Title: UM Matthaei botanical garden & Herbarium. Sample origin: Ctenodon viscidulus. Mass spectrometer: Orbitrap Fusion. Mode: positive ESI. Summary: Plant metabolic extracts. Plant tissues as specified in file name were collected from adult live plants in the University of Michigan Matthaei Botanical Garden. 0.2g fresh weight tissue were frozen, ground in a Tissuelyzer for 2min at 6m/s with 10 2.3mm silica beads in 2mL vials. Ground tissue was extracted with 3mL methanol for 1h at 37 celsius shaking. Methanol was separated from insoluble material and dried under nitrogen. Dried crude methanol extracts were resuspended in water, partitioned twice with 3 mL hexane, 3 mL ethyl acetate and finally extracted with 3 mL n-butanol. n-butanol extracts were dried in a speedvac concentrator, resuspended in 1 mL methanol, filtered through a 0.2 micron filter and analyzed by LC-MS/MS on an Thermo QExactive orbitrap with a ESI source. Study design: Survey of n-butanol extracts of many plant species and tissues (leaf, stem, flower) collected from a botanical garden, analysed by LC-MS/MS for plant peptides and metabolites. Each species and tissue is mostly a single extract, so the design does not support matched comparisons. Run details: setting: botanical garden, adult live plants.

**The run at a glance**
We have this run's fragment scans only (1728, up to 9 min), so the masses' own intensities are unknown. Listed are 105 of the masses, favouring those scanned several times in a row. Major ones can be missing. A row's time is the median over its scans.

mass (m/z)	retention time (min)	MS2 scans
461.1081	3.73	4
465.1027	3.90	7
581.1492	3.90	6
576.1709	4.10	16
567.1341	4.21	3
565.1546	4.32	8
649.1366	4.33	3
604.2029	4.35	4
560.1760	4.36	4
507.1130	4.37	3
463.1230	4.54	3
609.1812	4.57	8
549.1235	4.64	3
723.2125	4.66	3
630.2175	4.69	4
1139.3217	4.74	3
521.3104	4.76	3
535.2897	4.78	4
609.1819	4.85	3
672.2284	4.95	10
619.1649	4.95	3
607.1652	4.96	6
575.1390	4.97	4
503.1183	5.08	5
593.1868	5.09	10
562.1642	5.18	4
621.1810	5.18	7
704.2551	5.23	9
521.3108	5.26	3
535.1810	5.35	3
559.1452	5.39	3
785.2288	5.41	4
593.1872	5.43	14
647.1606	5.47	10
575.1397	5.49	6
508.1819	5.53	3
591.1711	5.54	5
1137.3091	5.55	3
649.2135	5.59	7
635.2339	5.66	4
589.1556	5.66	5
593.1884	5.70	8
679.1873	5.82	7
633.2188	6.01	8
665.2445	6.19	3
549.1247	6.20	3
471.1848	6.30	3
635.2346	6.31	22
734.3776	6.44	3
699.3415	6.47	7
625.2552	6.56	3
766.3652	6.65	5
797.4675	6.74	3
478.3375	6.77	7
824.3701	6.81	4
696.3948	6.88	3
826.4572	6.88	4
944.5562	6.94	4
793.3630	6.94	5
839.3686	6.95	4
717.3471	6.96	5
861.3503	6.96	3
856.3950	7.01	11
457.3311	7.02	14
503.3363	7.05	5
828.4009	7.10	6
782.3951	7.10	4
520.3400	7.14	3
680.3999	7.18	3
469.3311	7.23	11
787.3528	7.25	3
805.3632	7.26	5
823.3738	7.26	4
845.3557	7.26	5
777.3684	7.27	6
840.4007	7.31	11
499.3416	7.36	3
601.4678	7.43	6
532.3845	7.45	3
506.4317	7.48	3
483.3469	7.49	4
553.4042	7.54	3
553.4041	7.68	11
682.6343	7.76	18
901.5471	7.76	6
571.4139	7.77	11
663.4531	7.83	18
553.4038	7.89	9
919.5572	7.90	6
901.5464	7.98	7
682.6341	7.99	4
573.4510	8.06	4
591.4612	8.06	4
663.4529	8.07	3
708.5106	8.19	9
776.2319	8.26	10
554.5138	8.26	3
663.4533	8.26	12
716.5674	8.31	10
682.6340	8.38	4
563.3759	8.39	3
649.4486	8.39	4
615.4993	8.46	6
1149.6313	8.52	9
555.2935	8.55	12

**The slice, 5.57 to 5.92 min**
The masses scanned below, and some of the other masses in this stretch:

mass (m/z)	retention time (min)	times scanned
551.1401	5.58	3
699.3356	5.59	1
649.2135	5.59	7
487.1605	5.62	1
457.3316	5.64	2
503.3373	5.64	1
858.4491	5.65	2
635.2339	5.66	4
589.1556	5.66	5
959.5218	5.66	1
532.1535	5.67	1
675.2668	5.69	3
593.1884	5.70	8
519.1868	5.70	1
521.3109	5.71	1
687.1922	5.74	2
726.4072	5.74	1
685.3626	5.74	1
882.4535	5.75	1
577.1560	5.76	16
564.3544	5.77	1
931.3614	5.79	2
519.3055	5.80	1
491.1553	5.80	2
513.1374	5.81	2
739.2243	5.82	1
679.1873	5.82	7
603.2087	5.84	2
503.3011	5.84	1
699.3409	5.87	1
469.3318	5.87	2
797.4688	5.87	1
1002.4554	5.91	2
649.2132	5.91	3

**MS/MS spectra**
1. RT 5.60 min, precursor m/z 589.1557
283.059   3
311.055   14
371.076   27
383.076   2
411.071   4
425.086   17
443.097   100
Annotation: Ion formula C28H29O14+; adduct and structure open.
Peak assignments: 443.097 C22H19O10+; 425.086 C22H17O9+; 371.076 C19H15O8+; 311.055 C17H11O6+

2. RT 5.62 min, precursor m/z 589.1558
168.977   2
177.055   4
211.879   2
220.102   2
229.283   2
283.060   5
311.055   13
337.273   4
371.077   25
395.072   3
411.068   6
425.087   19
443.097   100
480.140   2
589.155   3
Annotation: Ion formula C28H29O14+; adduct and structure open.
Peak assignments: 589.155 C28H29O14+ (precursor); 443.097 C22H19O10+; 425.087 C22H17O9+; 371.077 C19H15O8+; 311.055 C17H11O6+; 283.060 C16H11O5+; 177.055 C10H9O3+

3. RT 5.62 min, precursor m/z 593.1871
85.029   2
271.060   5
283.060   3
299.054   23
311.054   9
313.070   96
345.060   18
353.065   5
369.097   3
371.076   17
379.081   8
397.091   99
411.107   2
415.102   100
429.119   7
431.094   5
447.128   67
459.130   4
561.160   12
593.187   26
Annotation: Ion formula C28H33O14+; adduct and structure open.
Peak assignments: 593.187 C28H33O14+ (precursor); 561.160 C27H29O13+; 447.128 C22H23O10+; 429.119 C22H21O9+; 415.102 C21H19O9+; 397.091 C21H17O8+; 371.076 C19H15O8+; 353.065 C19H13O7+; 345.060 C17H13O8+; 313.070 C17H13O6+; 311.054 C17H11O6+; 299.054 C16H11O6+; 271.060 C15H11O5+

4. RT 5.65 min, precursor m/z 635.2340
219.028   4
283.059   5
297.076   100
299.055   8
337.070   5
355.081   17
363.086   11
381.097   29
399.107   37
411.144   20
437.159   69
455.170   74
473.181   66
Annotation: C31H39O14+; most likely C31H38O14 as [M+H]+. No structure assigned.
Peak assignments: 473.181 C25H29O9+; 455.170 C25H27O8+; 437.159 C25H25O7+; 411.144 C23H23O7+; 399.107 C21H19O8+; 381.097 C21H17O7+; 355.081 C19H15O7+; 337.070 C19H13O6+; 299.055 C16H11O6+; 297.076 C17H13O5+; 283.059 C16H11O5+

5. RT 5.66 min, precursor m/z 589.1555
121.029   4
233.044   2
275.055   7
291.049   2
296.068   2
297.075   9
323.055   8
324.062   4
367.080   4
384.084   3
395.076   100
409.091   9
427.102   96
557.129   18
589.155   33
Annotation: Tentative composition C28H29O14+.
Peak assignments: 589.155 C28H29O14+ (precursor); 557.129 C27H25O13+; 427.102 C22H19O9+; 409.091 C22H17O8+; 395.076 C21H15O8+; 323.055 C18H11O6+; 297.075 C17H13O5+; 275.055 C14H11O6+; 121.029 C7H5O2+

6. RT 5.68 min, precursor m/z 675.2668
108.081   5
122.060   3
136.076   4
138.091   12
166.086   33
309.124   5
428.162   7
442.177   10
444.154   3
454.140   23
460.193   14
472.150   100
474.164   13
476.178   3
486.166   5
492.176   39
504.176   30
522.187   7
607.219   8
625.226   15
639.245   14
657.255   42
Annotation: C35H39N4O10+; most likely C35H38N4O10 as [M+H]+. No structure assigned. Likely class: Tetrapyrroles and derivatives.
Peak assignments: 657.255 C35H37N4O9+; 639.245 C35H35N4O8+; 607.219 C34H31N4O7+; 522.187 C27H28N3O8+; 504.176 C27H26N3O7+; 492.176 C26H26N3O7+; 486.166 C27H24N3O6+; 472.150 C26H22N3O6+; 454.140 C26H20N3O5+; 442.177 C26H24N3O4+; 428.162 C25H22N3O4+; 309.124 C18H17N2O3+; 166.086 C9H12NO2+; 138.091 C8H12NO+; 136.076 C8H10NO+; 108.081 C7H10N+

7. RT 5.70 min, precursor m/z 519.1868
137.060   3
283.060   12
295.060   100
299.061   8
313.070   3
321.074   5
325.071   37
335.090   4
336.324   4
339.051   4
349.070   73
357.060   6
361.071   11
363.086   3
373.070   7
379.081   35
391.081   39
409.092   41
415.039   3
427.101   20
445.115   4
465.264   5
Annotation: C26H31O11+; most likely C26H30O11 as [M+H]+. No structure assigned. Much of the strong signal is not assigned to this ion.

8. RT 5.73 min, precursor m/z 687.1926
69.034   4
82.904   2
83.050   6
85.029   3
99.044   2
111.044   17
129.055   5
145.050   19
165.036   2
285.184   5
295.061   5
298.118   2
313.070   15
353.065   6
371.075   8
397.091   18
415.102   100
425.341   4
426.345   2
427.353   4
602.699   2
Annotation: Ranked ion formulas (unconfirmed): C33H35O16+ 0.84. The first would be C33H34O16 as [M+H]+. If C33H35O16+: assigned ions: 415.102 C21H19O9+, 397.091 C21H17O8+, 371.075 C19H15O8+, 353.065 C19H13O7+, 313.070 C17H13O6+, 295.061 C17H11O5+, 285.184 C19H25O2+, 145.050 C6H9O4+, 129.055 C6H9O3+, 111.044 C6H7O2+, 83.050 C5H7O+. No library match.

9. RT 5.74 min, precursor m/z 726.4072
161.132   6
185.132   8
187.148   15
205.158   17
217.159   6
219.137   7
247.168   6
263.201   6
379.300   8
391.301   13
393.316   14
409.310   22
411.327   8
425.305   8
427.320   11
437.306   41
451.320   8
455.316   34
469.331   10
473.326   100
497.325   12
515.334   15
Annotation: C37H60NO13+; most likely C37H56O13 as [M+NH4]+. No structure assigned.
Peak assignments: 497.325 C31H45O5+; 473.326 C29H45O5+; 469.331 C30H45O4+; 455.316 C29H43O4+; 451.320 C30H43O3+; 437.306 C29H41O3+; 427.320 C28H43O3+; 425.305 C28H41O3+; 411.327 C28H43O2+; 409.310 C28H41O2+; 393.316 C28H41O+; 391.301 C28H39O+; 379.300 C27H39O+; 263.201 C17H27O2+; 219.137 C14H19O2+; 217.159 C15H21O+; 205.158 C14H21O+; 187.148 C14H19+; 185.132 C14H17+; 161.132 C12H17+

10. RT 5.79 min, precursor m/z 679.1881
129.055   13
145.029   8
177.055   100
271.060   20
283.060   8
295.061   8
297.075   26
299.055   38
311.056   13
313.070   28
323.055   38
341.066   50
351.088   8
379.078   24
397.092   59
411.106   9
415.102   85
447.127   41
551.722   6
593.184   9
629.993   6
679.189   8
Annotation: C31H35O17+; most likely C31H34O17 as [M+H]+. No structure assigned. Likely class: Flavonoids.
Peak assignments: 679.189 C31H35O17+ (precursor); 447.127 C22H23O10+; 415.102 C21H19O9+; 411.106 C22H19O8+; 397.092 C21H17O8+; 351.088 C20H15O6+; 341.066 C18H13O7+; 323.055 C18H11O6+; 313.070 C17H13O6+; 311.056 C17H11O6+; 299.055 C16H11O6+; 297.075 C17H13O5+; 295.061 C17H11O5+; 283.060 C16H11O5+; 271.060 C15H11O5+; 177.055 C10H9O3+; 145.029 C9H5O2+; 129.055 C6H9O3+

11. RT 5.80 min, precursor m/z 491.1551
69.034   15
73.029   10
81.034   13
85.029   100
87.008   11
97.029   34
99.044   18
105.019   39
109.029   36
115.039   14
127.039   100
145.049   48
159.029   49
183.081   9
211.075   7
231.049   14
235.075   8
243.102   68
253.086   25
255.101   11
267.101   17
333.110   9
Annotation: Ion formula C24H27O11+; adduct and structure open.
Peak assignments: 267.101 C17H15O3+; 255.101 C16H15O3+; 253.086 C16H13O3+; 243.102 C15H15O3+; 235.075 C16H11O2+; 231.049 C9H11O7+; 211.075 C14H11O2+; 183.081 C13H11O+; 159.029 C6H7O5+; 145.049 C6H9O4+; 127.039 C6H7O3+; 115.039 C5H7O3+; 109.029 C6H5O2+; 105.019 C3H5O4+; 99.044 C5H7O2+; 97.029 C5H5O2+; 87.008 C3H3O3+; 85.029 C4H5O2+; 81.034 C5H5O+; 73.029 C3H5O2+; 69.034 C4H5O+

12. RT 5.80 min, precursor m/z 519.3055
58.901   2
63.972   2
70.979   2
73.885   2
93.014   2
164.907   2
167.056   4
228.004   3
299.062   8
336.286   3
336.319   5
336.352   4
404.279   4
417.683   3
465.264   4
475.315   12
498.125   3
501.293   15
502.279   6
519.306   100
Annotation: Losses from the precursor: NH3 to 502.279, CO2 to 475.315. No confident formula. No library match.

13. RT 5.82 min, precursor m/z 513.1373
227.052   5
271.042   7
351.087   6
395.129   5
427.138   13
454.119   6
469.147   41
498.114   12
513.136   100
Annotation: C24H26NaO11+; most likely C24H26O11 as [M+Na]+. No structure assigned.
Peak assignments: 513.136 C24H26NaO11+ (precursor); 498.114 C23H23NaO11+•; 469.147 C23H26NaO9+; 351.087 C20H15O6+; 271.042 C9H12NaO8+; 227.052 C8H12NaO6+

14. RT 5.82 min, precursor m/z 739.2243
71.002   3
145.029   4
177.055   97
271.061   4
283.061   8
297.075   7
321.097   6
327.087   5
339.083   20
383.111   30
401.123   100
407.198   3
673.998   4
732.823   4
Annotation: Tentative composition C37H39O16+.
Peak assignments: 401.123 C21H21O8+; 327.087 C18H15O6+; 321.097 C16H17O7+; 297.075 C17H13O5+; 283.061 C16H11O5+; 177.055 C10H9O3+

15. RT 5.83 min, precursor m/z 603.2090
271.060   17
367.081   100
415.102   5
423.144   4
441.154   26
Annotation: Losses from the precursor: C6H10O5 to 441.154. Ranked ion formulas (unconfirmed): C30H35O13+ 0.51. The first would be C30H34O13 as [M+H]+. If C30H35O13+: fragment formulas: 441.154 C24H25O8+, 415.102 C21H19O9+, 367.081 C20H15O7+, 271.060 C15H11O5+. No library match.

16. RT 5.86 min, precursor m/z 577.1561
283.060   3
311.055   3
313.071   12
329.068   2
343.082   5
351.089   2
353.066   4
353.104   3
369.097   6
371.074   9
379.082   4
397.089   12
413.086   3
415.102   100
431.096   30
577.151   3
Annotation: C27H29O14+; most likely C27H28O14 as [M+H]+. No structure assigned. Likely class: Flavonoids.
Peak assignments: 577.151 C27H29O14+ (precursor); 431.096 C21H19O10+; 415.102 C21H19O9+; 379.082 C21H15O7+; 369.097 C20H17O7+; 343.082 C18H15O7+; 313.071 C17H13O6+

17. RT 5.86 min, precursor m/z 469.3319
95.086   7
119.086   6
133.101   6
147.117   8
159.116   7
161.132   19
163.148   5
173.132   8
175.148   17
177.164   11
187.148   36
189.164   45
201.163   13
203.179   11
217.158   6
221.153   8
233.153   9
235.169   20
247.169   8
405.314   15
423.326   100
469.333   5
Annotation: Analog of Hederagenin (CC1(C)CCC2(C(=O)O)CCC3(C)C(=CCC4C5(C)CCC(O)C(C)(CO)C5CCC43C)C2C1); mass difference -4.0313, -H4. So [M+H]+ of C30H44O4. Treat the relationship as a lead only.
Peak assignments: 469.333 C30H45O4+ (precursor); 423.326 C29H43O2+; 405.314 C29H41O+; 247.169 C16H23O2+; 217.158 C15H21O+; 203.179 C15H23+; 189.164 C14H21+; 187.148 C14H19+; 177.164 C13H21+; 175.148 C13H19+; 173.132 C13H17+; 163.148 C12H19+; 161.132 C12H17+; 159.116 C12H15+; 147.117 C11H15+; 133.101 C10H13+; 119.086 C9H11+; 95.086 C7H11+

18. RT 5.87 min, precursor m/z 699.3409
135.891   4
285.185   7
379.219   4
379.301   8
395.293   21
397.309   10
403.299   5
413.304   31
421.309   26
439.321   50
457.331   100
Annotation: Ranked ion formulas (unconfirmed): C35H55O12S+ 0.10. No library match.

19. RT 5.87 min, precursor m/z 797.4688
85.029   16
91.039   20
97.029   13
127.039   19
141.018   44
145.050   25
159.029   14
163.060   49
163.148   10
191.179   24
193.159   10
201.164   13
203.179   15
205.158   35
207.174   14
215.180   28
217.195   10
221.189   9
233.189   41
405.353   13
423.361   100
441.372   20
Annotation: C42H69O14+; most likely C42H68O14 as [M+H]+. No structure assigned.
Peak assignments: 441.372 C30H49O2+; 423.361 C30H47O+; 405.353 C30H45+; 233.189 C16H25O+; 221.189 C15H25O+; 217.195 C16H25+; 215.180 C16H23+; 207.174 C14H23O+; 205.158 C14H21O+; 203.179 C15H23+; 201.164 C15H21+; 193.159 C13H21O+; 191.179 C14H23+; 163.148 C12H19+; 163.060 C6H11O5+; 159.029 C6H7O5+; 145.050 C6H9O4+; 141.018 C6H5O4+; 127.039 C6H7O3+; 97.029 C5H5O2+; 91.039 C3H7O3+; 85.029 C4H5O2+

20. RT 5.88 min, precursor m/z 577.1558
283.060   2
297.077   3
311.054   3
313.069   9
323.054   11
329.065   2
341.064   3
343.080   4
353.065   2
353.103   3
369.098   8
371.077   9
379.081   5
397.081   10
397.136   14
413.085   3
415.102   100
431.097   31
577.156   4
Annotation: C27H29O14+; most likely C27H28O14 as [M+H]+. No structure assigned. Likely class: Flavonoids.
Peak assignments: 577.156 C27H29O14+ (precursor); 431.097 C21H19O10+; 415.102 C21H19O9+; 379.081 C21H15O7+; 371.077 C19H15O8+; 369.098 C20H17O7+; 323.054 C18H11O6+

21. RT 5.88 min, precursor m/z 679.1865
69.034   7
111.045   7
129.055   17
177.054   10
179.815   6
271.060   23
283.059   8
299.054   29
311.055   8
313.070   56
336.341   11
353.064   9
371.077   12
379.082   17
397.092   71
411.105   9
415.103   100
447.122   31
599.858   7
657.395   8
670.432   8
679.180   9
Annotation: C31H35O17+; most likely C31H34O17 as [M+H]+. No structure assigned. Likely class: Flavonoids.
Peak assignments: 679.180 C31H35O17+ (precursor); 415.103 C21H19O9+; 397.092 C21H17O8+; 379.082 C21H15O7+; 371.077 C19H15O8+; 313.070 C17H13O6+; 311.055 C17H11O6+; 299.054 C16H11O6+; 283.059 C16H11O5+; 271.060 C15H11O5+; 177.054 C10H9O3+; 129.055 C6H9O3+; 111.045 C6H7O2+; 69.034 C4H5O+

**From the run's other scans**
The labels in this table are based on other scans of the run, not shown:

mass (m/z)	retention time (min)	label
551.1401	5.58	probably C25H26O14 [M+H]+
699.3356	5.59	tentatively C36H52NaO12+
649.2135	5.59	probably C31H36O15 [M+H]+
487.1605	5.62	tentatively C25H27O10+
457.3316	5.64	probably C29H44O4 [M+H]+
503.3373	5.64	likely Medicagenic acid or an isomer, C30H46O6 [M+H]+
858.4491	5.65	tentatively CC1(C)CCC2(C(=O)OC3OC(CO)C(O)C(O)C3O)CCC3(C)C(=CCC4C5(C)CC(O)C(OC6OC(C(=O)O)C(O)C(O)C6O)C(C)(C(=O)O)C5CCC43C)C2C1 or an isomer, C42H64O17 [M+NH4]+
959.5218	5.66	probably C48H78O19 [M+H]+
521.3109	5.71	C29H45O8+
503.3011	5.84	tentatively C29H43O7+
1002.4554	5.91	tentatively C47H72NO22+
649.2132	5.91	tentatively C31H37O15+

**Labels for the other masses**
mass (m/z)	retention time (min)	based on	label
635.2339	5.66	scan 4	probably C31H38O14 [M+H]+
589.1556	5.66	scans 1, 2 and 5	C28H29O14+
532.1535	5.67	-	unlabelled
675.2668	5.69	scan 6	probably C35H38N4O10 [M+H]+
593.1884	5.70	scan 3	C28H33O14+
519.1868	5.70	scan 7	probably C26H30O11 [M+H]+ (the spectrum may be mixed)
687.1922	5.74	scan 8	unlabelled
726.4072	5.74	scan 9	probably C37H56O13 [M+NH4]+
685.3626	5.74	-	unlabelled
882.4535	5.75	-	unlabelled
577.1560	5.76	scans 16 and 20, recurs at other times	probably C27H28O14 [M+H]+ (perhaps background, or a peak's tail)
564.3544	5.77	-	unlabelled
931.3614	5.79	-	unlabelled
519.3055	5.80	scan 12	unlabelled
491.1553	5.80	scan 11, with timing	probably [M+H]+ of the molecule that gives 513.1374 (C24H26O11)
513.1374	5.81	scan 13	probably C24H26O11 [M+Na]+
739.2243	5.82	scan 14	tentatively C37H39O16+
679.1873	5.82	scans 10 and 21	probably C31H34O17 [M+H]+
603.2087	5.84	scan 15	unlabelled
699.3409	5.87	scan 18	unlabelled
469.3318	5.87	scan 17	probably C30H44O4 [M+H]+
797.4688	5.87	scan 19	probably C42H68O14 [M+H]+

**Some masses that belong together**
- At 5.81 min, 2 masses probably come from one molecule, C24H26O11: 513.1374 [M+Na]+ and 491.1553 [M+H]+.